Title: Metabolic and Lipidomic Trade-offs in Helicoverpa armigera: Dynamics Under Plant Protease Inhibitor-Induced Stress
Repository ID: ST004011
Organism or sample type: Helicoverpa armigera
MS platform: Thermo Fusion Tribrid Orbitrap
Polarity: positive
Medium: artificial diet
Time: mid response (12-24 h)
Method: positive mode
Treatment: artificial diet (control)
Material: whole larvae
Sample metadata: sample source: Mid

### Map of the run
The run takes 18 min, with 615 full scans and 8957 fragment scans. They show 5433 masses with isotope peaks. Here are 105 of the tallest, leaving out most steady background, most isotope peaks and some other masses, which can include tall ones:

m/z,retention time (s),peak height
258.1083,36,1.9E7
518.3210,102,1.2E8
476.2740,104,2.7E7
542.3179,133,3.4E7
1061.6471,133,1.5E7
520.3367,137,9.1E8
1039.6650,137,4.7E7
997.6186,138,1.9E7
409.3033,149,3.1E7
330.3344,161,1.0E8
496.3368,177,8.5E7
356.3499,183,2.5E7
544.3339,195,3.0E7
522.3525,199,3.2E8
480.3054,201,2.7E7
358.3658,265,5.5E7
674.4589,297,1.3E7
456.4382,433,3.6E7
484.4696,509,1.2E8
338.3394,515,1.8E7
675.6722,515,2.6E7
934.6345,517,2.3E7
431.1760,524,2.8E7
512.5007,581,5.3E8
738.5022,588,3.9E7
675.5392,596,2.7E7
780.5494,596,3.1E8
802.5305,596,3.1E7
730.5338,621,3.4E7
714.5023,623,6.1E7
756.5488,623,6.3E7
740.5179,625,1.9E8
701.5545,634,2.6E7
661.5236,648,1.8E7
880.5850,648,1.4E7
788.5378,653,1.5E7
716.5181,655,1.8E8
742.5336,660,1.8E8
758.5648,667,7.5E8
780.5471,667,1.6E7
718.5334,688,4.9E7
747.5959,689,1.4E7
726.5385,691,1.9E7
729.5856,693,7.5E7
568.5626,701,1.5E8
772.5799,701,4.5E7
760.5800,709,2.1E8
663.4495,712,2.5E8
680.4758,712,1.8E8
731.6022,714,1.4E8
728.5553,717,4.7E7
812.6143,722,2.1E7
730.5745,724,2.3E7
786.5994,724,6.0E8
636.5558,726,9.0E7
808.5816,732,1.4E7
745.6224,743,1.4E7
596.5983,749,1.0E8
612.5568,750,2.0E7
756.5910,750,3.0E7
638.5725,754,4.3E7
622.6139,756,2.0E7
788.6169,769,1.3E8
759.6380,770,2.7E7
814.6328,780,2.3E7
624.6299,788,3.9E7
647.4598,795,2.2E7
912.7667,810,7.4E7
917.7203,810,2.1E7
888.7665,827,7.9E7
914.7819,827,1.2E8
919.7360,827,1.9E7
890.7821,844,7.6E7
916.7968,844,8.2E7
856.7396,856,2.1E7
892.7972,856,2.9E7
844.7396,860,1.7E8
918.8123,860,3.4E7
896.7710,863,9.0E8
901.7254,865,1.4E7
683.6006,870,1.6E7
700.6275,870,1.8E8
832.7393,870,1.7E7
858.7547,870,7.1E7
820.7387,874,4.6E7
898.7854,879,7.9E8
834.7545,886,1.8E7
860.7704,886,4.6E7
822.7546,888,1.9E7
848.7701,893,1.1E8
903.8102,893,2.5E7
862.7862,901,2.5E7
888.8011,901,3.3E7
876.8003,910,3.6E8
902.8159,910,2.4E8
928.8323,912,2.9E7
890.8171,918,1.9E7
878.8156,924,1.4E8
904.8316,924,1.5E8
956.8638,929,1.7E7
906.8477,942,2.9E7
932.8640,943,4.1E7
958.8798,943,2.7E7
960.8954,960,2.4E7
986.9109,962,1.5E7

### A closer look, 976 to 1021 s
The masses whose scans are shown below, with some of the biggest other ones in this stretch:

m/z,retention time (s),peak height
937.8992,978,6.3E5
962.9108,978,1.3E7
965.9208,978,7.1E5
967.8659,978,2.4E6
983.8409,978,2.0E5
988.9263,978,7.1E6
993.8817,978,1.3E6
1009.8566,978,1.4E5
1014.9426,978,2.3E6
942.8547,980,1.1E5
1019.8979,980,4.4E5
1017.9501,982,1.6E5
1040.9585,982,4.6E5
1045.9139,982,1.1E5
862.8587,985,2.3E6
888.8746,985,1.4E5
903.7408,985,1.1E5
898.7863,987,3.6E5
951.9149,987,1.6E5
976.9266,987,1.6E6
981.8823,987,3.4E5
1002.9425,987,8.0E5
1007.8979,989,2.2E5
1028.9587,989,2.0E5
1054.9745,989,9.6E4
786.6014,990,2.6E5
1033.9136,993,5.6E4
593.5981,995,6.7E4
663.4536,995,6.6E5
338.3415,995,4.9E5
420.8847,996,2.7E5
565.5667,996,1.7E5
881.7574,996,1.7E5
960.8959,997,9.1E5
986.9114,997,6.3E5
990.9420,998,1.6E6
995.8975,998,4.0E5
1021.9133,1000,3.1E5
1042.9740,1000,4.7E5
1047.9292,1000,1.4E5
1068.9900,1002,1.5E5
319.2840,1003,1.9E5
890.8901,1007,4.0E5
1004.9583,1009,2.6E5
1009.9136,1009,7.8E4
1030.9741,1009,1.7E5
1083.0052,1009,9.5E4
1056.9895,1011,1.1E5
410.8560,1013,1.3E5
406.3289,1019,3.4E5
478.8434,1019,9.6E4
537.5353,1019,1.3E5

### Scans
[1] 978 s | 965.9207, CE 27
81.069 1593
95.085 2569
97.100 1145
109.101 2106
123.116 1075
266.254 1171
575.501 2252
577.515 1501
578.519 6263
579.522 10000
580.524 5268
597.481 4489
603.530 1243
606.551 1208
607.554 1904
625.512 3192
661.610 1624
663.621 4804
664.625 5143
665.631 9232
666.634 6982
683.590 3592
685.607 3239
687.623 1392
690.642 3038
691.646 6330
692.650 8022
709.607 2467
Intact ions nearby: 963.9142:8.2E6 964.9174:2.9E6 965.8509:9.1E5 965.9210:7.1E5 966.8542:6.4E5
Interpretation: The ion is C60H121N2O6+. This ion alone may not settle the call.
Peak formulas, by exact mass:
81.069 C6H9+
95.085 C7H11+
97.100 C7H13+
109.101 C8H13+
123.116 C9H15+
575.501 C32H67N2O6+
577.515 C32H69N2O6+
580.524 C36H70NO4+
603.530 C34H71N2O6+
661.610 C38H81N2O6+
663.621 C43H83O4+
664.625 C42H82NO4+
666.634 C42H84NO4+
683.590 C40H79N2O6+
685.607 C40H81N2O6+
687.623 C40H83N2O6+
692.650 C44H86NO4+

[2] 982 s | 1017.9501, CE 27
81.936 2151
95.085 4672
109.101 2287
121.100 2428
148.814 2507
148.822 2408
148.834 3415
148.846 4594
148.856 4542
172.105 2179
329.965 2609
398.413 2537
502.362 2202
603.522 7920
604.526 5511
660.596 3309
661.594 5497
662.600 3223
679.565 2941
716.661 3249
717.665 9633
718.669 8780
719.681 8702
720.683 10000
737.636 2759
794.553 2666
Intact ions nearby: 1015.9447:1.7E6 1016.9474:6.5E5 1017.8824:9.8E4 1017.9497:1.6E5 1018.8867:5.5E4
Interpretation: The ion is C64H125N2O6+. This ion alone may not settle the call.
Peak formulas, by exact mass:
95.085 C7H11+
109.101 C8H13+
121.100 C9H13+
603.522 C34H71N2O6+
604.526 C38H70NO4+
662.600 C42H80NO4+
679.565 C40H75N2O6+
718.669 C46H88NO4+
719.681 C47H91O4+
720.683 C46H90NO4+
737.636 C44H85N2O6+

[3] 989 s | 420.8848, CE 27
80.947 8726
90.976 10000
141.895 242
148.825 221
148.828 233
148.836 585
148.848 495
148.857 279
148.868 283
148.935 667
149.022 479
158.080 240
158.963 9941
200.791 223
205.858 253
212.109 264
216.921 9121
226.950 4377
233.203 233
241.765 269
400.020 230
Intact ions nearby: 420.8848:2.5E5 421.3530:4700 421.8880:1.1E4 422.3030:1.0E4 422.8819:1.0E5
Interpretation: Reads as inorganic or metal-containing ion.

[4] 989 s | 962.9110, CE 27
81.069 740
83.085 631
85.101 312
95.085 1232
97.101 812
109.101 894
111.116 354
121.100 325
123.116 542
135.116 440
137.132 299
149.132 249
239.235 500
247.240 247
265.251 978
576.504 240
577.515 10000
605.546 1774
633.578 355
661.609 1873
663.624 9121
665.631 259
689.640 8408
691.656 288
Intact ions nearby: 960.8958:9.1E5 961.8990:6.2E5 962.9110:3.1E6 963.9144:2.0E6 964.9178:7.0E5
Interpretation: Level 3: TG 58:1 | C61H116O6 | [M+NH4]+.
Peak formulas, by exact mass:
81.069 C6H9+
83.085 C6H11+
95.085 C7H11+
97.101 C7H13+
109.101 C8H13+
123.116 C9H15+
135.116 C10H15+
239.235 C16H31O+
265.251 C18H33O+
577.515 C37H69O4+
605.546 C39H73O4+
661.609 C43H81O4+
663.624 C43H83O4+
689.640 C45H85O4+

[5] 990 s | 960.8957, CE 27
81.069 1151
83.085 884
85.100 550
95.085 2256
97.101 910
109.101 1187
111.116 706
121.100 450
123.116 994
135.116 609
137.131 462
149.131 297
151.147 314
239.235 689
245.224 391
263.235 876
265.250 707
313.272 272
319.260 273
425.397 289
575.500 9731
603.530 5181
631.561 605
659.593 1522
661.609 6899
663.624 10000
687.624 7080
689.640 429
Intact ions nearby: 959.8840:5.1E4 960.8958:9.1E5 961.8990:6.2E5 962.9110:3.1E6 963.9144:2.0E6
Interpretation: [M+NH4]+ of TG 58:2, C61H114O6 (rule-based lipid annotation).
Peak formulas, by exact mass:
81.069 C6H9+
83.085 C6H11+
85.100 C6H13+
95.085 C7H11+
97.101 C7H13+
109.101 C8H13+
111.116 C8H15+
121.100 C9H13+
123.116 C9H15+
135.116 C10H15+
137.131 C10H17+
239.235 C16H31O+
263.235 C18H31O+
265.250 C18H33O+
575.500 C37H67O4+
603.530 C39H71O4+
631.561 C41H75O4+
659.593 C43H79O4+
661.609 C43H81O4+
663.624 C43H83O4+
687.624 C45H83O4+
689.640 C45H85O4+

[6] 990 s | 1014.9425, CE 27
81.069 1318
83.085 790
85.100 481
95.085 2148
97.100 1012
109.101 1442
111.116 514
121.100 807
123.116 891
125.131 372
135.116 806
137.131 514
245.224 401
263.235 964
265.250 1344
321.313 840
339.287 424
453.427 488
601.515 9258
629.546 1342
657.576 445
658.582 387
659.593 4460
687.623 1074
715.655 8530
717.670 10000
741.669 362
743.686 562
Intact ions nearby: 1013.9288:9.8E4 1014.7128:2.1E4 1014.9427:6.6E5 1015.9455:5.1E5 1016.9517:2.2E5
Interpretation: Lipid: TG 62:3 (C65H120O6, [M+NH4]+).
Peak formulas, by exact mass:
81.069 C6H9+
83.085 C6H11+
85.100 C6H13+
95.085 C7H11+
97.100 C7H13+
109.101 C8H13+
111.116 C8H15+
121.100 C9H13+
123.116 C9H15+
135.116 C10H15+
137.131 C10H17+
245.224 C18H29+
263.235 C18H31O+
265.250 C18H33O+
321.313 C22H41O+
339.287 C21H39O3+
453.427 C29H57O3+
601.515 C39H69O4+
629.546 C41H73O4+
657.576 C43H77O4+
659.593 C43H79O4+
687.623 C45H83O4+
715.655 C47H87O4+
717.670 C47H89O4+
743.686 C49H91O4+

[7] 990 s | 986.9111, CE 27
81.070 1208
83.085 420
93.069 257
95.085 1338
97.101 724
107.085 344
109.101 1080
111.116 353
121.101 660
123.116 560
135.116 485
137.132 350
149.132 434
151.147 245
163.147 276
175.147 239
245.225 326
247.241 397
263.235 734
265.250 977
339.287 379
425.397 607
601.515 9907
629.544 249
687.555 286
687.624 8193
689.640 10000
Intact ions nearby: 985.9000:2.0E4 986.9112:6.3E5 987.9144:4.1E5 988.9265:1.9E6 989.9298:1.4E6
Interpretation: Lipid: TG 60:3 (C63H116O6, [M+NH4]+).
Peak formulas, by exact mass:
81.070 C6H9+
83.085 C6H11+
95.085 C7H11+
97.101 C7H13+
109.101 C8H13+
121.101 C9H13+
123.116 C9H15+
135.116 C10H15+
149.132 C11H17+
263.235 C18H31O+
265.250 C18H33O+
425.397 C27H53O3+
601.515 C39H69O4+
687.624 C45H83O4+
689.640 C45H85O4+

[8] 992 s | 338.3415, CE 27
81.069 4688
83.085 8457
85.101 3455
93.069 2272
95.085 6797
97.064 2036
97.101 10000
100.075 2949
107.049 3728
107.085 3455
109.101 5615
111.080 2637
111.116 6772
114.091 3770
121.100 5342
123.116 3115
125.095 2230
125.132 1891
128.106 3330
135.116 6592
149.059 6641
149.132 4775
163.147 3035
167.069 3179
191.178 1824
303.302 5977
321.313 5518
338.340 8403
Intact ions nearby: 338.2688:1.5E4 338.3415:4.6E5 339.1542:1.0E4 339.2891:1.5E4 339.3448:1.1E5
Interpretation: Tentative: FA 22:1 amide (C22H43NO, [M+H]+).
Peak formulas, by exact mass:
81.069 C6H9+
83.085 C6H11+
85.101 C6H13+
93.069 C7H9+
95.085 C7H11+
97.064 C6H9O+
97.101 C7H13+
100.075 C5H10NO+
107.085 C8H11+
109.101 C8H13+
111.080 C7H11O+
111.116 C8H15+
114.091 C6H12NO+
121.100 C9H13+
123.116 C9H15+
125.095 C8H13O+
125.132 C9H17+
128.106 C7H14NO+
135.116 C10H15+
149.132 C11H17+
163.147 C12H19+
303.302 C22H39+ (H2O + NH3 lost)
321.313 C22H41O+ (NH3 lost)
338.340 C22H44NO+ (precursor)

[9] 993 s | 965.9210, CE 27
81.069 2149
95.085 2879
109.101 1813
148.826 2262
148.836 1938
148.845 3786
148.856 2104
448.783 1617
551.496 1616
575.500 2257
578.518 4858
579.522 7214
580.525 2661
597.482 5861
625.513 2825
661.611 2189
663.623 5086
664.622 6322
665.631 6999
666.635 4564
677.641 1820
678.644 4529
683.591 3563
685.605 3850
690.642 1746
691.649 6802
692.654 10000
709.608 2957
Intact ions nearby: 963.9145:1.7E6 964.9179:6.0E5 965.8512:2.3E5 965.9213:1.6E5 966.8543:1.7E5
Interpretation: The ion is C60H121N2O6+. This ion alone may not settle the call.
Peak formulas, by exact mass:
81.069 C6H9+
95.085 C7H11+
109.101 C8H13+
551.496 C35H67O4+
575.500 C32H67N2O6+
661.611 C38H81N2O6+
663.623 C43H83O4+
664.622 C42H82NO4+
666.635 C42H84NO4+
677.641 C44H85O4+
683.591 C40H79N2O6+
685.605 C40H81N2O6+
691.649 C45H87O4+
692.654 C44H86NO4+

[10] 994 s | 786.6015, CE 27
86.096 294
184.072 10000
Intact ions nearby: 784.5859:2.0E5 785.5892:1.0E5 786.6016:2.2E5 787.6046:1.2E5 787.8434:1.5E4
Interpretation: The ion is C44H85NO8P+. Likely class: Glycerophospholipids.
Peak formulas, by exact mass:
184.072 C5H15NO4P+

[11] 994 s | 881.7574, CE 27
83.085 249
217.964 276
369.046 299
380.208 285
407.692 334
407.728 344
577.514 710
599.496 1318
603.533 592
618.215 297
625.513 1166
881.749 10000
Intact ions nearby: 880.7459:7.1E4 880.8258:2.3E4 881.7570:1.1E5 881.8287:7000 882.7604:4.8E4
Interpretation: Likely formula C55H102O6 ([M+Na]+, ion C55H102NaO6+).
Peak formulas, by exact mass:
83.085 C6H11+
625.513 C39H70NaO4+
881.749 C55H102NaO6+ (precursor)

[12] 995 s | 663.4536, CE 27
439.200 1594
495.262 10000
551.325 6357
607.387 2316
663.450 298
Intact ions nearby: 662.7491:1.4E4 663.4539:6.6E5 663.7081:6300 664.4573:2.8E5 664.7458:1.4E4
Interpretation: C42H63O4P, seen as [M+H]+. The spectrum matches Tris(2,4-di-tert-butylphenyl)phosphate, CC(C)(C)c1ccc(OP(=O)(Oc2ccc(C(C)(C)C)cc2C(C)(C)C)Oc2ccc(C(C)(C)C)cc2C(C)(C)C)c(C(C)(C)C)c1 (MSI level 2).
Peak formulas, by exact mass:
439.200 C26H32O4P+
495.262 C30H40O4P+ (C12H24 lost)
551.325 C34H48O4P+ (C8H16 lost)
607.387 C38H56O4P+ (C4H8 lost)
663.450 C42H64O4P+ (precursor)

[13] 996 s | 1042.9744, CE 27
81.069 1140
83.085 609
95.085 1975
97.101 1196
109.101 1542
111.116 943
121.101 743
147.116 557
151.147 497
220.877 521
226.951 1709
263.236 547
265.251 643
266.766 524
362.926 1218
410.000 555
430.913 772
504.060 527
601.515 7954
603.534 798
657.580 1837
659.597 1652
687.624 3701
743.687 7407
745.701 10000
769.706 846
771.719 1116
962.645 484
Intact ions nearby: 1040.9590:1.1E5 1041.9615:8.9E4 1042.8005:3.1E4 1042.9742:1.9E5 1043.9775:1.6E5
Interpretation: Likely formula C67H124O6 ([M+NH4]+, ion C67H128NO6+). Likely class: Glycerolipids.
Peak formulas, by exact mass:
81.069 C6H9+
83.085 C6H11+
95.085 C7H11+
97.101 C7H13+
109.101 C8H13+
111.116 C8H15+
121.101 C9H13+
147.116 C11H15+
151.147 C11H19+
263.236 C18H31O+
265.251 C18H33O+
601.515 C39H69O4+
603.534 C39H71O4+
657.580 C43H77O4+
659.597 C43H79O4+
687.624 C45H83O4+
743.687 C49H91O4+
745.701 C49H93O4+
769.706 C51H93O4+
771.719 C51H95O4+

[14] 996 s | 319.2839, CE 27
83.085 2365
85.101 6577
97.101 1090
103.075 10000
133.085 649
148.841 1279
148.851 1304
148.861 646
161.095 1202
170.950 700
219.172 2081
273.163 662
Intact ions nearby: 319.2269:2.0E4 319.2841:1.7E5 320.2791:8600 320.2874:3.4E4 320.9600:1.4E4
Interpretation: Likely formula C18H38O4 ([M+H]+, ion C18H39O4+). Likely class: Organooxygen compounds.
Peak formulas, by exact mass:
83.085 C6H11+
85.101 C6H13+
97.101 C7H13+
103.075 C5H11O2+
Candidates for C18H38O4 [M+H]+, with the chance of each:
1-[2-[2-(2-methoxyethoxy)ethoxy]ethoxy]undecane, CCCCCCCCCCCOCCOCCOCCOC: 0.11
none of these: 0.89

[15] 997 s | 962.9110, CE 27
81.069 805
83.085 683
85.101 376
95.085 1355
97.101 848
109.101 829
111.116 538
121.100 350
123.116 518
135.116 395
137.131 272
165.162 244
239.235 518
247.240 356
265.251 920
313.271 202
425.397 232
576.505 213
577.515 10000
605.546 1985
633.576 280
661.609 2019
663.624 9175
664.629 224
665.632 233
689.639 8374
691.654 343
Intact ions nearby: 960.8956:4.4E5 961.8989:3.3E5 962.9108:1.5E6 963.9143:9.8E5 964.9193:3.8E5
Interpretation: Lipid: TG 58:1 (C61H116O6, [M+NH4]+). Only the total of carbons and double bonds is known.
Peak formulas, by exact mass:
81.069 C6H9+
83.085 C6H11+
95.085 C7H11+
97.101 C7H13+
109.101 C8H13+
111.116 C8H15+
123.116 C9H15+
239.235 C16H31O+
265.251 C18H33O+
577.515 C37H69O4+
605.546 C39H73O4+
661.609 C43H81O4+
663.624 C43H83O4+
689.639 C45H85O4+

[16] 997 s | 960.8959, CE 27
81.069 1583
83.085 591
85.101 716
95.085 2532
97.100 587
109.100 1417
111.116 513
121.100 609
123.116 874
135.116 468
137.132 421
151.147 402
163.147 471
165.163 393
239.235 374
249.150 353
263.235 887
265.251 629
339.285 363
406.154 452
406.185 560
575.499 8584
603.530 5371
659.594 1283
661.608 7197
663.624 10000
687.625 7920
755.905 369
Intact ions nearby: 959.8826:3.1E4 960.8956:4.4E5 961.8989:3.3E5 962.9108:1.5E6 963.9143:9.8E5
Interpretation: triacylglycerol; TG 58:2; C61H114O6; [M+NH4]+.
Peak formulas, by exact mass:
81.069 C6H9+
83.085 C6H11+
85.101 C6H13+
95.085 C7H11+
97.100 C7H13+
109.100 C8H13+
111.116 C8H15+
121.100 C9H13+
123.116 C9H15+
135.116 C10H15+
137.132 C10H17+
151.147 C11H19+
163.147 C12H19+
263.235 C18H31O+
265.251 C18H33O+
575.499 C37H67O4+
603.530 C39H71O4+
659.594 C43H79O4+
661.608 C43H81O4+
663.624 C43H83O4+
687.625 C45H83O4+

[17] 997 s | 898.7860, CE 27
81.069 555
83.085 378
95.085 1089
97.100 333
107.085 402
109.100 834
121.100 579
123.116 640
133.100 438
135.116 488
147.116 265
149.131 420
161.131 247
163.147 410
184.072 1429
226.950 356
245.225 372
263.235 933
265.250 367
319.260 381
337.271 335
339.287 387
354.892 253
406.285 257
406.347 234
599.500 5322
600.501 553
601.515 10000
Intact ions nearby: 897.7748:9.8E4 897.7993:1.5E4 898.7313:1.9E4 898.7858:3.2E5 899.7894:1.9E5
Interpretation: Likely formula C57H100O6 ([M+NH4]+, ion C57H104NO6+).
Peak formulas, by exact mass:
81.069 C6H9+
95.085 C7H11+
107.085 C8H11+
109.100 C8H13+
121.100 C9H13+
123.116 C9H15+
133.100 C10H13+
135.116 C10H15+
149.131 C11H17+
163.147 C12H19+
263.235 C18H31O+
599.500 C39H67O4+
601.515 C39H69O4+

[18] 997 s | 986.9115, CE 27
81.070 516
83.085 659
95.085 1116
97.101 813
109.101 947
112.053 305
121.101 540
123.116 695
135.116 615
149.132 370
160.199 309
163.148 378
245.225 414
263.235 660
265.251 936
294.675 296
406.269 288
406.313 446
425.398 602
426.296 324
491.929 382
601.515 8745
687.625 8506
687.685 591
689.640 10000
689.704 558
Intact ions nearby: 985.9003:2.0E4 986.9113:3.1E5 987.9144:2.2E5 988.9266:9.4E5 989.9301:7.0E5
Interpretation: Level 3: TG 60:3 | C63H116O6 | [M+NH4]+.
Peak formulas, by exact mass:
81.070 C6H9+
83.085 C6H11+
95.085 C7H11+
97.101 C7H13+
109.101 C8H13+
121.101 C9H13+
123.116 C9H15+
135.116 C10H15+
245.225 C18H29+
263.235 C18H31O+
265.251 C18H33O+
406.313 C21H44NO6+
425.398 C27H53O3+
601.515 C39H69O4+
687.625 C45H83O4+
689.640 C45H85O4+

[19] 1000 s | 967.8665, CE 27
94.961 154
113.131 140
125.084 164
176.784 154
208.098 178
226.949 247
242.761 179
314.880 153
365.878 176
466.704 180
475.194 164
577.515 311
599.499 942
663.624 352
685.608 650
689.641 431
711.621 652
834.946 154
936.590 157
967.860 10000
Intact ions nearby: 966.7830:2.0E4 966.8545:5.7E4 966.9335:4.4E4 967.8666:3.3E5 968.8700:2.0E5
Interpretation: Comes out with scan 4, and the two masses fit one molecule, C61H116O6, as [M+NH4]+ there and [M+Na]+ here. The ion is then C61H116NaO6+.
Peak formulas, by exact mass:
113.131 C8H17+
599.499 C37H68NaO4+
711.621 C45H84NaO4+
967.860 C61H116NaO6+ (precursor)

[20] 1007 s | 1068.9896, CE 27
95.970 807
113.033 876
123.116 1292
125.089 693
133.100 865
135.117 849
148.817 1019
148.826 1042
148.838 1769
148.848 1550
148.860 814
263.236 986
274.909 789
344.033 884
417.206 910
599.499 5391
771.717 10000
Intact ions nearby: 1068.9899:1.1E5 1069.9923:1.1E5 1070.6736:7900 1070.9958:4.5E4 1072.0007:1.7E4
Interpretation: Likely formula C69H126O6 ([M+NH4]+, ion C69H130NO6+). Likely class: Glycerolipids.
Peak formulas, by exact mass:
123.116 C9H15+
133.100 C10H13+
135.117 C10H15+
263.236 C18H31O+
599.499 C39H67O4+
771.717 C51H95O4+

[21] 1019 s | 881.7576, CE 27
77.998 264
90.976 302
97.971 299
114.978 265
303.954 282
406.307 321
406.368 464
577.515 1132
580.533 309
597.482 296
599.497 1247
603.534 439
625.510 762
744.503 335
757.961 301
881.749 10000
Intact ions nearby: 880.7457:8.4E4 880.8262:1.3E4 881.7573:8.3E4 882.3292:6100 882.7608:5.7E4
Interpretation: Likely formula C55H102O6 ([M+Na]+, ion C55H102NaO6+). Likely class: Glycerolipids.
Peak formulas, by exact mass:
597.482 C37H66NaO4+
625.510 C39H70NaO4+
881.749 C55H102NaO6+ (precursor)

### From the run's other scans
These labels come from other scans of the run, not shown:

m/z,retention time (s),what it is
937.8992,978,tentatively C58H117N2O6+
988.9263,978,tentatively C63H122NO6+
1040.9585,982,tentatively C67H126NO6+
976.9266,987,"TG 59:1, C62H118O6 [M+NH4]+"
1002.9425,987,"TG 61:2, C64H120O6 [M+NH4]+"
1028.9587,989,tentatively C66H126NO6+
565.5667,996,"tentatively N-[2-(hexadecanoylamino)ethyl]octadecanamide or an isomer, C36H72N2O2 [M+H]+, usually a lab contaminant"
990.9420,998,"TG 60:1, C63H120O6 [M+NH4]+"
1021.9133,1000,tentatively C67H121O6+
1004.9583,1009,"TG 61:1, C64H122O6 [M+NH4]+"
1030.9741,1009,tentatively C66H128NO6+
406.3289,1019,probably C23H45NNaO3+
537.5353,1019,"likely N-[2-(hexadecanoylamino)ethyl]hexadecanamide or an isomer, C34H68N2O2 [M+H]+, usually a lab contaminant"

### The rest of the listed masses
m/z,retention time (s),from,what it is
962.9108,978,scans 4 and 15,"TG 58:1, C61H116O6 [M+NH4]+"
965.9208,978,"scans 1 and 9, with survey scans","probably an isotope peak of 962.9108, and not the ion that its scan alone suggests"
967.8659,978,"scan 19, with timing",probably [M+Na]+ of the molecule that gives 962.9108 (TG 58:1)
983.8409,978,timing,probably [M+K]+ of the molecule that gives 962.9108 (TG 58:1)
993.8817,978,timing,probably [M+Na]+ of the molecule that gives 988.9263 (tentatively C63H118O6)
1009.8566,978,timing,probably [M+K]+ of the molecule that gives 988.9263 (tentatively C63H118O6)
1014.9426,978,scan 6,"TG 62:3, C65H120O6 [M+NH4]+"
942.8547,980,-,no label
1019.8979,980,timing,probably [M+Na]+ of the molecule that gives 1014.9426 (TG 62:3)
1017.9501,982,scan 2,probably C64H125N2O6+
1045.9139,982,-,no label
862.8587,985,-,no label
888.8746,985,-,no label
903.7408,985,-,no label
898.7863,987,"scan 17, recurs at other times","probably C57H100O6 [M+NH4]+ (perhaps background, or a peak's tail)"
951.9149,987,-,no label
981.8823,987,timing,probably [M+Na]+ of the molecule that gives 976.9266 (TG 59:1)
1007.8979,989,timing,probably [M+Na]+ of the molecule that gives 1002.9425 (TG 61:2)
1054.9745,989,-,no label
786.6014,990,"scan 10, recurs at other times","C44H85NO8P+ (perhaps background, or a peak's tail)"
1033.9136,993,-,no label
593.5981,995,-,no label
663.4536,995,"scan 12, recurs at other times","putatively Tris(2,4-di-tert-butylphenyl)phosphate, C42H63O4P [M+H]+, usually a lab contaminant (perhaps background, or a peak's tail)"
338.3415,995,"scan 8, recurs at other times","tentatively FA 22:1 amide or an isomer, C22H43NO [M+H]+, usually a lab contaminant (perhaps background, or a peak's tail)"
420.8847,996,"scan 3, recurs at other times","probably an inorganic or metal-containing ion (perhaps background, or a peak's tail)"
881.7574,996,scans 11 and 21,probably C55H102O6 [M+Na]+
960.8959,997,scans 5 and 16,"TG 58:2, C61H114O6 [M+NH4]+"
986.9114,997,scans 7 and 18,"TG 60:3, C63H116O6 [M+NH4]+"
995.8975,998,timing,probably [M+Na]+ of the molecule that gives 990.9420 (TG 60:1)
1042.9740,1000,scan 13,probably C67H124O6 [M+NH4]+
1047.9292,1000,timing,probably [M+Na]+ of the molecule that gives 1042.9740 (C67H124O6)
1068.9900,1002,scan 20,probably C69H126O6 [M+NH4]+
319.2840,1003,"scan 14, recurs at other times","probably C18H38O4 [M+H]+ (perhaps background, or a peak's tail)"
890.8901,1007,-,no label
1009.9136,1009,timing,probably [M+Na]+ of the molecule that gives 1004.9583 (TG 61:1)
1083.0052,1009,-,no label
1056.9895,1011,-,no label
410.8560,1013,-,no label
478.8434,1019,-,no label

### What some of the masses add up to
- At 978 s, 3 masses probably come from one molecule, TG 58:1 (C61H116O6): 962.9108 [M+NH4]+, 967.8659 [M+Na]+ and 983.8409 [M+K]+.
- At 978 s, 2 masses probably come from one molecule, TG 62:3 (C65H120O6): 1014.9426 [M+NH4]+ and 1019.8979 [M+Na]+.
- At 978 s, 3 masses probably come from one molecule, C63H118O6: 988.9263 [M+NH4]+, 993.8817 [M+Na]+ and 1009.8566 [M+K]+.
- At 987 s, 2 masses probably come from one molecule, TG 59:1 (C62H118O6): 976.9266 [M+NH4]+ and 981.8823 [M+Na]+.
- At 987 s, 2 masses probably come from one molecule, TG 61:2 (C64H120O6): 1002.9425 [M+NH4]+ and 1007.8979 [M+Na]+.
- At 998 s, 2 masses probably come from one molecule, TG 60:1 (C63H120O6): 990.9420 [M+NH4]+ and 995.8975 [M+Na]+.
- At 1000 s, 2 masses probably come from one molecule, C67H124O6: 1042.9740 [M+NH4]+ and 1047.9292 [M+Na]+.
- At 1009 s, 2 masses probably come from one molecule, TG 61:1 (C64H122O6): 1004.9583 [M+NH4]+ and 1009.9136 [M+Na]+.